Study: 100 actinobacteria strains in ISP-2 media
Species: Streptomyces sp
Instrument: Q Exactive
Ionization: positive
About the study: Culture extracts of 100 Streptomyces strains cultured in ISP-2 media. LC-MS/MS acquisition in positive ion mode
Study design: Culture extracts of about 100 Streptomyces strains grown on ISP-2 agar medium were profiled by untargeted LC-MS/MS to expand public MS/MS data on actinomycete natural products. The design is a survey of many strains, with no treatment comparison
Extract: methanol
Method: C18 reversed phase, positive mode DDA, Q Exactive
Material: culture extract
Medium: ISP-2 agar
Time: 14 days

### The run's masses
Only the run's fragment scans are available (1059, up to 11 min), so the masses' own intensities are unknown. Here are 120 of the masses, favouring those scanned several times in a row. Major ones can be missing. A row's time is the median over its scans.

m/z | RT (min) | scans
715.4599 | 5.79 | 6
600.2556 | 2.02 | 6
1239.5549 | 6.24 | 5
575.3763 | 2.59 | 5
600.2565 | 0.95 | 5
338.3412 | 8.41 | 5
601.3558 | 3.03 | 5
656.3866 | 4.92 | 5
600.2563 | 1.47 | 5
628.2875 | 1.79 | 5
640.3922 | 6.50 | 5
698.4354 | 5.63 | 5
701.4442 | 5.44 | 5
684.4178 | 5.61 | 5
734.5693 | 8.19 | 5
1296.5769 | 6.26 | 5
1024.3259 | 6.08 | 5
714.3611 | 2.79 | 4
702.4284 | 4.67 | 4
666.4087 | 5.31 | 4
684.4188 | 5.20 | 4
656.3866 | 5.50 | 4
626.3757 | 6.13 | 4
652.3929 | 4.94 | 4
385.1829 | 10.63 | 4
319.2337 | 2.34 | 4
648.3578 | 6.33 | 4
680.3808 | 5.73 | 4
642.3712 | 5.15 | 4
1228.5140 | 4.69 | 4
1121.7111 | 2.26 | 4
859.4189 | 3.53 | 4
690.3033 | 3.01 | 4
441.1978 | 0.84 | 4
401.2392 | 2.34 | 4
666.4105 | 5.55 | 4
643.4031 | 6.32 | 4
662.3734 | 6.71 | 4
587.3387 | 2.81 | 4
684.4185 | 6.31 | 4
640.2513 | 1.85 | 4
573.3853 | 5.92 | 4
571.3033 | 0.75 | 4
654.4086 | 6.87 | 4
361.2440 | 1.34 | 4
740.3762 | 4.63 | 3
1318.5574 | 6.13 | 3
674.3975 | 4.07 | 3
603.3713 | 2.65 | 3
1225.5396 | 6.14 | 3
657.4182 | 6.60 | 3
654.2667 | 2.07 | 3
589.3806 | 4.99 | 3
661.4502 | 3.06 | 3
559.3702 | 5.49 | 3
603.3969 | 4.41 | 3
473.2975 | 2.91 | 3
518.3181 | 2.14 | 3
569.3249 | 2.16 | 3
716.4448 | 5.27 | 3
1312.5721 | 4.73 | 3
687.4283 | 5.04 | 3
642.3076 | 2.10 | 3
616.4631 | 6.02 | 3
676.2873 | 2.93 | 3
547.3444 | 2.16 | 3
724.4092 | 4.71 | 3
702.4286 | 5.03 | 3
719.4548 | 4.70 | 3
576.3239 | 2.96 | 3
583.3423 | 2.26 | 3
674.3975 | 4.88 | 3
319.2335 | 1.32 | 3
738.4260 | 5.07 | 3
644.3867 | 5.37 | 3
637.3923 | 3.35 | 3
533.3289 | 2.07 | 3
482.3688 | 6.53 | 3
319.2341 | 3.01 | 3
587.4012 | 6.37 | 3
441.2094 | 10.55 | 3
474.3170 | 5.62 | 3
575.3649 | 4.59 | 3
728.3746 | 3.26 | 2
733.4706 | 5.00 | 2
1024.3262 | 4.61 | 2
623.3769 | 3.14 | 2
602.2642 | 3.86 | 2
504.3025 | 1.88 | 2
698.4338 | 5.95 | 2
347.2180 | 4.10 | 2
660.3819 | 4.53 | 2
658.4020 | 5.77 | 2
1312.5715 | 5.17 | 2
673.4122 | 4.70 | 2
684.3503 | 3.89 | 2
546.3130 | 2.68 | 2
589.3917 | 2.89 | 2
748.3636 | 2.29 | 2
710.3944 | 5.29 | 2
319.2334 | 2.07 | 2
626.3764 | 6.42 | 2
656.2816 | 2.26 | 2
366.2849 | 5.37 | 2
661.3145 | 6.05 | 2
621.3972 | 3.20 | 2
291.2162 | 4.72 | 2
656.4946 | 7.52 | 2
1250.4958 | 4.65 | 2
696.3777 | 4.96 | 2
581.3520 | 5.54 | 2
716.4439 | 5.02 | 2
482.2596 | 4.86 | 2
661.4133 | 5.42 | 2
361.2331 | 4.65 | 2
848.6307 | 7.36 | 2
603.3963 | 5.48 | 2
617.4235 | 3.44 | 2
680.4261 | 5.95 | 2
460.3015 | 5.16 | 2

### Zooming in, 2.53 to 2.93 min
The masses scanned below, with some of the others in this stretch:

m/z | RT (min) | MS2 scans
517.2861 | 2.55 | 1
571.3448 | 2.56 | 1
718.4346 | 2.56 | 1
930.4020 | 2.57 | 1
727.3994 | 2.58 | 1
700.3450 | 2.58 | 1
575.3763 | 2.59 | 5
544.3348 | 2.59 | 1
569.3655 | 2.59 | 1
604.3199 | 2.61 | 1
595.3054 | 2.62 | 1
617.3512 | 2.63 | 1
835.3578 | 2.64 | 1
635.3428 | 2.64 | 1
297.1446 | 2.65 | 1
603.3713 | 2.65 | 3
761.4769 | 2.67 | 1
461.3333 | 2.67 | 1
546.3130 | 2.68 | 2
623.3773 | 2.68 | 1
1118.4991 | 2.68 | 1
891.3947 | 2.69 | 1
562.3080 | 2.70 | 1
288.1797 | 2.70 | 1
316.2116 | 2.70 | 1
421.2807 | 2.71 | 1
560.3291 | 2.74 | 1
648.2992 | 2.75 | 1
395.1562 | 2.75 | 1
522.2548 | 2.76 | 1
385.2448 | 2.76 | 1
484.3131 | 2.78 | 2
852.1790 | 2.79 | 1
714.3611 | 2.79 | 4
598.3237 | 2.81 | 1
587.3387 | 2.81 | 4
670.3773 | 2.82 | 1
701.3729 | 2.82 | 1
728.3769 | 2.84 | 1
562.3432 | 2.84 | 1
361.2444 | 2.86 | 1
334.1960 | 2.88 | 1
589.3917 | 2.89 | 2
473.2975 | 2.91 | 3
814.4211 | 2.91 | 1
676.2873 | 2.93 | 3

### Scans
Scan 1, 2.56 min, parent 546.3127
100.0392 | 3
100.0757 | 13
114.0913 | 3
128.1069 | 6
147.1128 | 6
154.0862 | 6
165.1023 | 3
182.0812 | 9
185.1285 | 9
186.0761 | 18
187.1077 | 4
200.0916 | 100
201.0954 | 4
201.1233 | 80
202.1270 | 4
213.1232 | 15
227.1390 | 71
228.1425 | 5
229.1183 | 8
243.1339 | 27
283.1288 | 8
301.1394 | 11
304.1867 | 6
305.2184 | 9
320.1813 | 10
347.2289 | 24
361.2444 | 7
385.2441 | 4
Tentative composition C24H44N5O9+. This scan alone may not settle the call. (p = 0.79).
Peak assignments:
  361.2444 = C16H33N4O5+ (C8H11NO4 lost)
  347.2289 = C15H31N4O5+ (C9H13NO4 lost)
  320.1813 = C13H26N3O6+
  305.2184 = C13H29N4O4+
  304.1867 = C13H26N3O5+
  301.1394 = C13H21N2O6+
  283.1288 = C13H19N2O5+
  243.1339 = C11H19N2O4+
  229.1183 = C10H17N2O4+
  227.1390 = C11H19N2O3+
  213.1232 = C10H17N2O3+
  200.0916 = C9H14NO4+
  187.1077 = C8H15N2O3+
  186.0761 = C8H12NO4+
  185.1285 = C9H17N2O2+
  182.0812 = C9H12NO3+
  154.0862 = C8H12NO2+
  147.1128 = C6H15N2O2+
  128.1069 = C7H14NO+
  100.0757 = C5H10NO+

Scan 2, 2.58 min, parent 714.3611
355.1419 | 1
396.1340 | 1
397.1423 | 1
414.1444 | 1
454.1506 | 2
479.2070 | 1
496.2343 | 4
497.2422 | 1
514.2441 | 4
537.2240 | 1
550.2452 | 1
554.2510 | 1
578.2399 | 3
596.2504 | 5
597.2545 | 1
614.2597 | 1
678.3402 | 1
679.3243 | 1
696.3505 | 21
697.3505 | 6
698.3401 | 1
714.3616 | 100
Tentative composition C33H53N7NaO7S+. (p = 0.51).
Peak assignments:
  714.3616 = precursor
  696.3505 = C33H51N7NaO6S+ (H2O lost)
  614.2597 = C28H41N5NaO7S+ (C5H12N2 lost)
  596.2504 = C28H39N5NaO6S+ (C5H14N2O lost)
  578.2399 = C25H36N7O7S+ (C8H17Na lost)
  554.2510 = C25H37N7NaO4S+ (C8H16O3 lost)

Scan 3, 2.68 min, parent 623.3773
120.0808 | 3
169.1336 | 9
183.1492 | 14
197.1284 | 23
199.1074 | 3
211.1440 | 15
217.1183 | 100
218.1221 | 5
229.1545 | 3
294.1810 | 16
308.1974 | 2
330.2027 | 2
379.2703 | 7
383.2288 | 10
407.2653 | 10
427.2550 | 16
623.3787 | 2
Tentative composition C30H51N6O8+. (p = 0.58).
Peak assignments:
  623.3787 = precursor
  427.2550 = C20H35N4O6+ (C10H16N2O2 lost)
  383.2288 = C18H31N4O5+
  294.1810 = C15H24N3O3+
  217.1183 = C9H17N2O4+
  211.1440 = C11H19N2O2+
  197.1284 = C10H17N2O2+
  183.1492 = C10H19N2O+
  169.1336 = C9H17N2O+

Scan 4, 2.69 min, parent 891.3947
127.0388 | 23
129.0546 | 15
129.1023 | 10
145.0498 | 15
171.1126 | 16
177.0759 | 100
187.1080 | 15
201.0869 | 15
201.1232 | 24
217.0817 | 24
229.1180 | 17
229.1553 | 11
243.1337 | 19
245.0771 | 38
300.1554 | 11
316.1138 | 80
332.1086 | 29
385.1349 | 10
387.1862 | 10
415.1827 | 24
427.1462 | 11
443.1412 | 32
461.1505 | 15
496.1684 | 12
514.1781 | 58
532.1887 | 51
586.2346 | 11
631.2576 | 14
Low-mass fragments fit 129.1023 C6H13N2O+, 129.0546 C6H9O3+, 127.0388 C6H7O3+.

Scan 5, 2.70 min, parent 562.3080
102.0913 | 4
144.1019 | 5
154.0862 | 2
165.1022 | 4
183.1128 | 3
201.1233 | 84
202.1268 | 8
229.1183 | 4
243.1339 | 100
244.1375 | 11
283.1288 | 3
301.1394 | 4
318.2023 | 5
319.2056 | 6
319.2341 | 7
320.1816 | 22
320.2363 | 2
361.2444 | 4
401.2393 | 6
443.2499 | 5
Ion C24H44N5O10+, likely [M+H]+ of C24H43N5O10; structure open. (p = 0.91).
Candidates for C24H43N5O10 [M+H]+, with the chance of each:
  CC(=O)N(O)CCCCCNC(=O)CCC(=O)N(O)CCCCCNC(=O)CCC(=O)N(O)CCCC(=O)O (in silico) (21%)
  not listed (79%)
Peak assignments:
  443.2499 = C20H35N4O7+ (C4H9NO3 lost)
  320.1816 = C13H26N3O6+
  319.2341 = C14H31N4O4+
  318.2023 = C14H28N3O5+
  243.1339 = C11H19N2O4+
  165.1022 = C9H13N2O+
  144.1019 = C7H14NO2+

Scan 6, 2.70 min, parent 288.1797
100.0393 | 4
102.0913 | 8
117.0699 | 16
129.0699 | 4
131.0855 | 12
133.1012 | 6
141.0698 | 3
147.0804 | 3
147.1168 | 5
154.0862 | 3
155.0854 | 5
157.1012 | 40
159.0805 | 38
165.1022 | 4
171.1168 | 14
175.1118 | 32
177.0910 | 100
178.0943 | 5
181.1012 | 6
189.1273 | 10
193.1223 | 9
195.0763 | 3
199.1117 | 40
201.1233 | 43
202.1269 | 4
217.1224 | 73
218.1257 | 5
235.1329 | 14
Low-mass fragments fit 171.1168 C13H15+, 157.1012 C12H13+, 155.0854 C12H11+, 147.1168 C11H15+, 133.1012 C10H13+, 131.0855 C10H11+, 117.0699 C9H9+, 102.0913 C5H12NO+.

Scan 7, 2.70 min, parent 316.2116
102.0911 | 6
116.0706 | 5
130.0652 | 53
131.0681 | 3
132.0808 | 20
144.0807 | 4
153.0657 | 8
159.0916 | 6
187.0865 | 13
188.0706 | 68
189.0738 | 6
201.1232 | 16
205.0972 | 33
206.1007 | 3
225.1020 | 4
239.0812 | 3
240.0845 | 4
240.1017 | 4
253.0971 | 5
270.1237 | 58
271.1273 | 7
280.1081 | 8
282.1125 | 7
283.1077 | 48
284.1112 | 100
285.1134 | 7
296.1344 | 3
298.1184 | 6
Low-mass fragments fit 159.0916 C10H11N2+, 116.0706 C5H10NO2+.

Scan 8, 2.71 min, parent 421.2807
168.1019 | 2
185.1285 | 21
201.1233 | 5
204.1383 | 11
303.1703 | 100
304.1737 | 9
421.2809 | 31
Ion C22H37N4O4+, likely [M+H]+ of C22H36N4O4; structure open. (p = 0.97). Class: Benzene and substituted derivatives.
Candidates for C22H36N4O4 [M+H]+, with the chance of each:
  NCCCCCN(O)C(=O)CCC(=O)NCCCCCNC(=O)Cc1ccccc1 (in silico) (20%)
  not listed (80%)
Peak assignments:
  421.2809 = precursor
  303.1703 = C17H23N2O3+ (C5H14N2O lost)
  204.1383 = C13H18NO+
  185.1285 = C9H17N2O2+

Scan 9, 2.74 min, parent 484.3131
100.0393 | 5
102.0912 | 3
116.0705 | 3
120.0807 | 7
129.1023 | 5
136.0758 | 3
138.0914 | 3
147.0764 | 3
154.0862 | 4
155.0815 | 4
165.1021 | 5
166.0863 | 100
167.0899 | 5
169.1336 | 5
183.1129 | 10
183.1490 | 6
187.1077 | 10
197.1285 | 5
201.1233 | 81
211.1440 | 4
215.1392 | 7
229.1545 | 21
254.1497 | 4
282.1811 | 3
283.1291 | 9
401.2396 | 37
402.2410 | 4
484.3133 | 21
Ion C23H42N5O6+, likely [M+H]+ of C23H41N5O6; structure open. (p = 0.77).
Peak assignments:
  484.3133 = precursor
  401.2396 = C18H33N4O6+ (C5H9N lost)
  283.1291 = C13H19N2O5+
  254.1497 = C12H20N3O3+
  229.1545 = C11H21N2O3+
  215.1392 = C10H19N2O3+
  211.1440 = C11H19N2O2+
  197.1285 = C10H17N2O2+
  187.1077 = C8H15N2O3+
  183.1490 = C10H19N2O+
  183.1129 = C9H15N2O2+
  169.1336 = C9H17N2O+
  166.0863 = C9H12NO2+
  165.1021 = C9H13N2O+
  129.1023 = C6H13N2O+
  120.0807 = C8H10N+
  100.0393 = C4H6NO2+

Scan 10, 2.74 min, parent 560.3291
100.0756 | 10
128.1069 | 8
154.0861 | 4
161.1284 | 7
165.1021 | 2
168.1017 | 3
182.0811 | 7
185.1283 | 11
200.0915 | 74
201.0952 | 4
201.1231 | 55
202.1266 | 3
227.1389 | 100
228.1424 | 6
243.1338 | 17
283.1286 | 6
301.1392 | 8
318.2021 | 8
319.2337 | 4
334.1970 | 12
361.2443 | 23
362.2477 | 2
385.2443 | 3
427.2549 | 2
Ion C25H46N5O9+, likely [M+H]+ of C25H45N5O9; structure open. (p = 0.96).
Candidates for C25H45N5O9 [M+H]+, with the chance of each:
  CC(=O)NCCCCCN(O)C(=O)CCC(=O)NCCCCCN(O)C(=O)CCC(=O)NC(C(=O)O)C(C)C (in silico) (5%)
  CC(=O)NCCCCCN(O)C(=O)CCC(=O)NCCCCCN(O)C(=O)CCC(=O)NCCCCC(=O)O (in silico) (5%)
  CC(=O)N(O)CCCCCNC(=O)CCC(=O)N(O)CCCCCNC(=O)CCC(=O)N(O)CCCCC=O (in silico) (4%)
  not listed (86%)
Peak assignments:
  361.2443 = C16H33N4O5+ (C9H13NO4 lost)
  334.1970 = C14H28N3O6+
  318.2021 = C14H28N3O5+
  301.1392 = C13H21N2O6+
  283.1286 = C13H19N2O5+
  243.1338 = C11H19N2O4+
  227.1389 = C11H19N2O3+
  200.0915 = C9H14NO4+
  185.1283 = C9H17N2O2+
  182.0811 = C9H12NO3+
  161.1284 = C7H17N2O2+
  154.0861 = C8H12NO2+
  128.1069 = C7H14NO+
  100.0756 = C5H10NO+

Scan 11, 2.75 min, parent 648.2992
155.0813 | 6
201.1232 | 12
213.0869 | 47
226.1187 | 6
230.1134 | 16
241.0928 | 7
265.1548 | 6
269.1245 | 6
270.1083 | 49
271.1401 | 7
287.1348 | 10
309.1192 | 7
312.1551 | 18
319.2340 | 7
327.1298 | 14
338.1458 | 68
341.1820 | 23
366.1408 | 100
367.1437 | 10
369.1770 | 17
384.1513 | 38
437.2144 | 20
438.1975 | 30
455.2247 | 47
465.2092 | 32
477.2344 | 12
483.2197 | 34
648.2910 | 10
Ion C29H42N7O10+, likely [M+H]+ of C29H41N7O10; structure open. (p = 0.90).
Peak assignments:
  483.2197 = C20H31N6O8+ (C9H11NO2 lost)
  477.2344 = C23H33N4O7+ (C6H9N3O3 lost)
  465.2092 = C20H29N6O7+ (C9H13NO3 lost)
  455.2247 = C19H31N6O7+ (C10H11NO3 lost)
  438.1975 = C19H28N5O7+
  384.1513 = C15H22N5O7+
  319.2340 = C14H31N4O4+
  312.1551 = C14H22N3O5+
  270.1083 = C11H16N3O5+
  269.1245 = C11H17N4O4+
  265.1548 = C14H21N2O3+
  230.1134 = C9H16N3O4+
  226.1187 = C10H16N3O3+
  213.0869 = C9H13N2O4+
  155.0813 = C7H11N2O2+

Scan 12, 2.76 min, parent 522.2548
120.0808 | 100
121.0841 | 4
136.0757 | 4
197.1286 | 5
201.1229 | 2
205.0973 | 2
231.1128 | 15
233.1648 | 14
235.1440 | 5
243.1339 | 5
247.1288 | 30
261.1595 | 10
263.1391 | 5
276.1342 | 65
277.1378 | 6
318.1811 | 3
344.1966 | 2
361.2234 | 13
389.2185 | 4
Ion C24H36N5O8+, likely [M+H]+ of C24H35N5O8; structure open. (p = 1.00). Class: Polypeptides.
Peak assignments:
  276.1342 = C14H18N3O3+
  263.1391 = C14H19N2O3+
  261.1595 = C15H21N2O2+
  247.1288 = C10H19N2O5+
  243.1339 = C11H19N2O4+
  235.1440 = C13H19N2O2+
  233.1648 = C14H21N2O+
  231.1128 = C13H15N2O2+
  197.1286 = C10H17N2O2+
  120.0808 = C8H10N+

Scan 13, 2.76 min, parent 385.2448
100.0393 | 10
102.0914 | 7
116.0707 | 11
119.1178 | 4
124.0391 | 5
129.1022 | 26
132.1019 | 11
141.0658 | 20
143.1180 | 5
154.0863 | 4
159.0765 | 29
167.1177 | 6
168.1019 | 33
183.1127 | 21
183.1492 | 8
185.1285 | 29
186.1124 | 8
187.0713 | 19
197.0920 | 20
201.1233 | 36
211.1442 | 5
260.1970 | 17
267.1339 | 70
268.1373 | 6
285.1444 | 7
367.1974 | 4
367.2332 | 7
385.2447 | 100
Composition C18H33N4O5+; not identified further. May be an in-source fragment. (p = 0.98).
Peak assignments:
  385.2447 = precursor
  367.2332 = C18H31N4O4+ (H2O lost)
  285.1444 = C13H21N2O5+ (C5H12N2 lost)
  267.1339 = C13H19N2O4+ (C5H14N2O lost)
  260.1970 = C12H26N3O3+ (C6H7NO2 lost)
  211.1442 = C11H19N2O2+ (C7H14N2O3 lost)
  197.0920 = C9H13N2O3+ (C9H20N2O2 lost)
  187.0713 = C7H11N2O4+ (C11H22N2O lost)
  186.1124 = C9H16NO3+ (C9H17N3O2 lost)
  185.1285 = C9H17N2O2+
  183.1492 = C10H19N2O+
  183.1127 = C9H15N2O2+
  168.1019 = C9H14NO2+
  167.1177 = C9H15N2O+
  159.0765 = C6H11N2O3+
  154.0863 = C8H12NO2+
  143.1180 = C7H15N2O+
  141.0658 = C6H9N2O2+
  132.1019 = C6H14NO2+
  129.1022 = C6H13N2O+
  124.0391 = C6H6NO2+
  119.1178 = C5H15N2O+
  116.0707 = C5H10NO2+
  102.0914 = C5H12NO+
  100.0393 = C4H6NO2+

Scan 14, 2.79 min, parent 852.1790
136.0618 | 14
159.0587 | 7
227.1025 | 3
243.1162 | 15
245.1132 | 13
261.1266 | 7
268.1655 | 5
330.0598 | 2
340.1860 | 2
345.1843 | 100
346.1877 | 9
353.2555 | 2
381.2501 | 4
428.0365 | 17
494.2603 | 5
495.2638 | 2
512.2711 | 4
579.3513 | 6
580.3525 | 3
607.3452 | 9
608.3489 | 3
Ion C26H45N7O17P3S+, likely [M+H]+ of C26H44N7O17P3S; structure open. (p = 0.93). Class: Fatty Acyls.
Candidates for C26H44N7O17P3S [M+H]+, with the chance of each:
  isovaleryl-coenzyme A, CC(C)CC(=O)SCCNC(=O)CCNC(=O)C(O)C(C)(C)COP(=O)(O)OP(=O)(O)OCC1OC(n2cnc3c(N)ncnc32)C(O)C1OP(=O)(O)O (29%)
  pentanoyl-CoA, CCCCC(=O)SCCNC(=O)CCNC(=O)C(O)C(C)(C)COP(=O)(O)OP(=O)(O)OCC1OC(n2cnc3c(N)ncnc32)C(O)C1OP(=O)(O)O (14%)
  methylbutanoyl-CoA, CCC(C)C(=O)SCCNC(=O)CCNC(=O)C(O)C(C)(C)COP(=O)(O)OP(=O)(O)OCC1OC(n2cnc3c(N)ncnc32)C(O)C1OP(=O)(O)O (11%)
  Pivalyl-Coenzyme A, CC(C)(C)C(=O)SCCNC(=O)CCNC(=O)C(O)C(C)(C)COP(=O)(O)OP(=O)(O)OCC1OC(n2cnc3c(N)ncnc32)C(O)C1OP(=O)(O)O (3%)
  not listed (43%)
Peak assignments:
  159.0587 = C6H11N2OS+
  136.0618 = C5H6N5+

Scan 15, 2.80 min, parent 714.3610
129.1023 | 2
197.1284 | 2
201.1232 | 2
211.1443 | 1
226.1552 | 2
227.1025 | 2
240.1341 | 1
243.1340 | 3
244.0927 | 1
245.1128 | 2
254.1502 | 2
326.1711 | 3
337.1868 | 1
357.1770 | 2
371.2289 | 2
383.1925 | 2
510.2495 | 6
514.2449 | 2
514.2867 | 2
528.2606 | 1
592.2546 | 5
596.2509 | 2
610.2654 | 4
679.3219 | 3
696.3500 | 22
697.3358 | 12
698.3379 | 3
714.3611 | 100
Neutral losses: NH3 to 697.3358, H2O to 696.3500. Low-mass fragments fit 129.1023 C6H13N2O+. Candidate ion formulas, none certain: C38H48N7O7+, score 0.44; C37H52N3O11+, score 0.22.

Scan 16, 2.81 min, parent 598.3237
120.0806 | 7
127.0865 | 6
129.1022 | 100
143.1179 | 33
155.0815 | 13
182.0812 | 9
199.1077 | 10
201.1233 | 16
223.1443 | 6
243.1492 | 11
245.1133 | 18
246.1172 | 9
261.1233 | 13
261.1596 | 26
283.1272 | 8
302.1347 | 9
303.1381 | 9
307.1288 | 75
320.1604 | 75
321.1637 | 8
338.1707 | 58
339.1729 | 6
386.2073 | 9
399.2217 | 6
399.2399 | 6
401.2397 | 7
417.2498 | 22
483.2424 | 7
Low-mass fragments fit 155.0815 C7H11N2O2+, 143.1179 C7H15N2O+, 129.1022 C6H13N2O+, 127.0865 C6H11N2O+, 120.0806 C8H10N+. Candidate ion formulas, none certain: C31H44N5O7+, score 0.08.

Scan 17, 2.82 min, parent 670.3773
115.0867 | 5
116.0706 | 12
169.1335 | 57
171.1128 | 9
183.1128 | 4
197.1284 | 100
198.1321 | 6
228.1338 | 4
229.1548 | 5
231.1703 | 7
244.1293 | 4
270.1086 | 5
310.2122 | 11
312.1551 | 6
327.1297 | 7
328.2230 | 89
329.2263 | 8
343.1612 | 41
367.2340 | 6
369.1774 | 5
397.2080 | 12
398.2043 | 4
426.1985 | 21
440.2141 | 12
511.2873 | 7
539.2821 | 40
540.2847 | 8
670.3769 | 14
Low-mass fragments fit 171.1128 C8H15N2O2+, 169.1335 C9H17N2O+, 116.0706 C5H10NO2+.

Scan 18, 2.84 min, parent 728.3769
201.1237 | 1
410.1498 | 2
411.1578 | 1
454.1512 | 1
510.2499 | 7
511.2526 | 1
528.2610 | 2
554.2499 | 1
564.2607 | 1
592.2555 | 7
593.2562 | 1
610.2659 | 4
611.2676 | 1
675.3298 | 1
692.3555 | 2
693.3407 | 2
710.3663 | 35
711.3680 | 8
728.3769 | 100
Neutral losses: H2O to 710.3663.

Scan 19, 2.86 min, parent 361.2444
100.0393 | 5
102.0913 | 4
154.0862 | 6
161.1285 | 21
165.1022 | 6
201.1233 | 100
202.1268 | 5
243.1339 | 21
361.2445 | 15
Composition C16H33N4O5+; not identified further. (p = 0.97). Class: Fatty Acyls. May be an in-source fragment.
Peak assignments:
  361.2445 = precursor
  243.1339 = C11H19N2O4+ (C5H14N2O lost)
  165.1022 = C9H13N2O+
  161.1285 = C7H17N2O2+
  154.0862 = C8H12NO2+
  102.0913 = C5H12NO+
  100.0393 = C4H6NO2+

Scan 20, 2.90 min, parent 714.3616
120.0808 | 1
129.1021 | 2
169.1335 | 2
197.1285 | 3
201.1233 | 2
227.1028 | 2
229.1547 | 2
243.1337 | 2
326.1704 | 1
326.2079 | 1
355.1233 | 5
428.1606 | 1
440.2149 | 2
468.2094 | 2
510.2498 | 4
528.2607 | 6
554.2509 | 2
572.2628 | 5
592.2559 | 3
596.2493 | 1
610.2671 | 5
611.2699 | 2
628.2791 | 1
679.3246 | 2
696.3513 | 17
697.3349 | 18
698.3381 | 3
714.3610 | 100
Neutral losses: NH3 to 697.3349, H2O to 696.3513, H2O + NH3 to 679.3246. Low-mass fragments fit 169.1335 C9H17N2O+, 120.0808 C8H10N+. Candidate ion formulas, none certain: C37H52N3O11+, score 0.15; C38H48N7O7+, score 0.10.

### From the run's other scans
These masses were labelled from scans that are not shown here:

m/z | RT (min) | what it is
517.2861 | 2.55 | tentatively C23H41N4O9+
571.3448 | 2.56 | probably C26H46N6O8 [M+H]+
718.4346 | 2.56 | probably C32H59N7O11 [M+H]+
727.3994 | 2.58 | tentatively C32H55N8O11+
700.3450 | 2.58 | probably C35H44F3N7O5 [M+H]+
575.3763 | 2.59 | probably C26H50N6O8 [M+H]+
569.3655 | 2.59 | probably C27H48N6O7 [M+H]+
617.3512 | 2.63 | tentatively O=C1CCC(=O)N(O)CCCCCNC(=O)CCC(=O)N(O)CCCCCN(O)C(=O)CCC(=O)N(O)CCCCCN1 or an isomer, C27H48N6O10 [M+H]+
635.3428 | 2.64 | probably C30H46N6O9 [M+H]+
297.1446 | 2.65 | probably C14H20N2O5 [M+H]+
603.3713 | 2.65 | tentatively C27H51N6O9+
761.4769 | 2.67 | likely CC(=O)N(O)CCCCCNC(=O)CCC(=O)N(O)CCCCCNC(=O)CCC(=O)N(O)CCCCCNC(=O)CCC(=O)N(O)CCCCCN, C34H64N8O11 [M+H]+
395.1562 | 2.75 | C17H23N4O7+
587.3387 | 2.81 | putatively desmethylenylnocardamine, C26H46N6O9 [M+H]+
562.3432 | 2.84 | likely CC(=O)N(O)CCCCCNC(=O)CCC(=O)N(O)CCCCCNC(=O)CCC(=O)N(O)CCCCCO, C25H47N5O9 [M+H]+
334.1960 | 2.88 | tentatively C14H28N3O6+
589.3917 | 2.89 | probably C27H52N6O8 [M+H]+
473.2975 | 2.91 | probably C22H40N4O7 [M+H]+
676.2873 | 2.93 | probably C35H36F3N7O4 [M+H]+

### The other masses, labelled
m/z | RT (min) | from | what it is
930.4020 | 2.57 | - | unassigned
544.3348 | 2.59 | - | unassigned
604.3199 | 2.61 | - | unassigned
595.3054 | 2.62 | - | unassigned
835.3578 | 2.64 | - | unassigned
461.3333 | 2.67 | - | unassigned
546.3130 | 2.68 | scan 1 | tentatively C24H44N5O9+
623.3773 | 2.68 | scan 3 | tentatively C30H51N6O8+
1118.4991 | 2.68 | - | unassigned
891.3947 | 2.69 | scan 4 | unassigned
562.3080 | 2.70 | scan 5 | probably C24H43N5O10 [M+H]+
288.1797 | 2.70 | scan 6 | unassigned
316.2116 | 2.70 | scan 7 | unassigned
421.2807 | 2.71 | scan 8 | probably C22H36N4O4 [M+H]+
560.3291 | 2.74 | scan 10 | probably C25H45N5O9 [M+H]+
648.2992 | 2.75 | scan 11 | probably C29H41N7O10 [M+H]+
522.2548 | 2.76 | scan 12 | probably C24H35N5O8 [M+H]+
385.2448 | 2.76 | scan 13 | C18H33N4O5+
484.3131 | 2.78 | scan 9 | probably C23H41N5O6 [M+H]+
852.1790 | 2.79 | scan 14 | probably C26H44N7O17P3S [M+H]+
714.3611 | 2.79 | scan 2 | tentatively C33H53N7NaO7S+
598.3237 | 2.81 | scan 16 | unassigned
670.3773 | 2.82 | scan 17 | unassigned
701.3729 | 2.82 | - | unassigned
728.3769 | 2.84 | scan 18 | unassigned
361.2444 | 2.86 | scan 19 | C16H33N4O5+
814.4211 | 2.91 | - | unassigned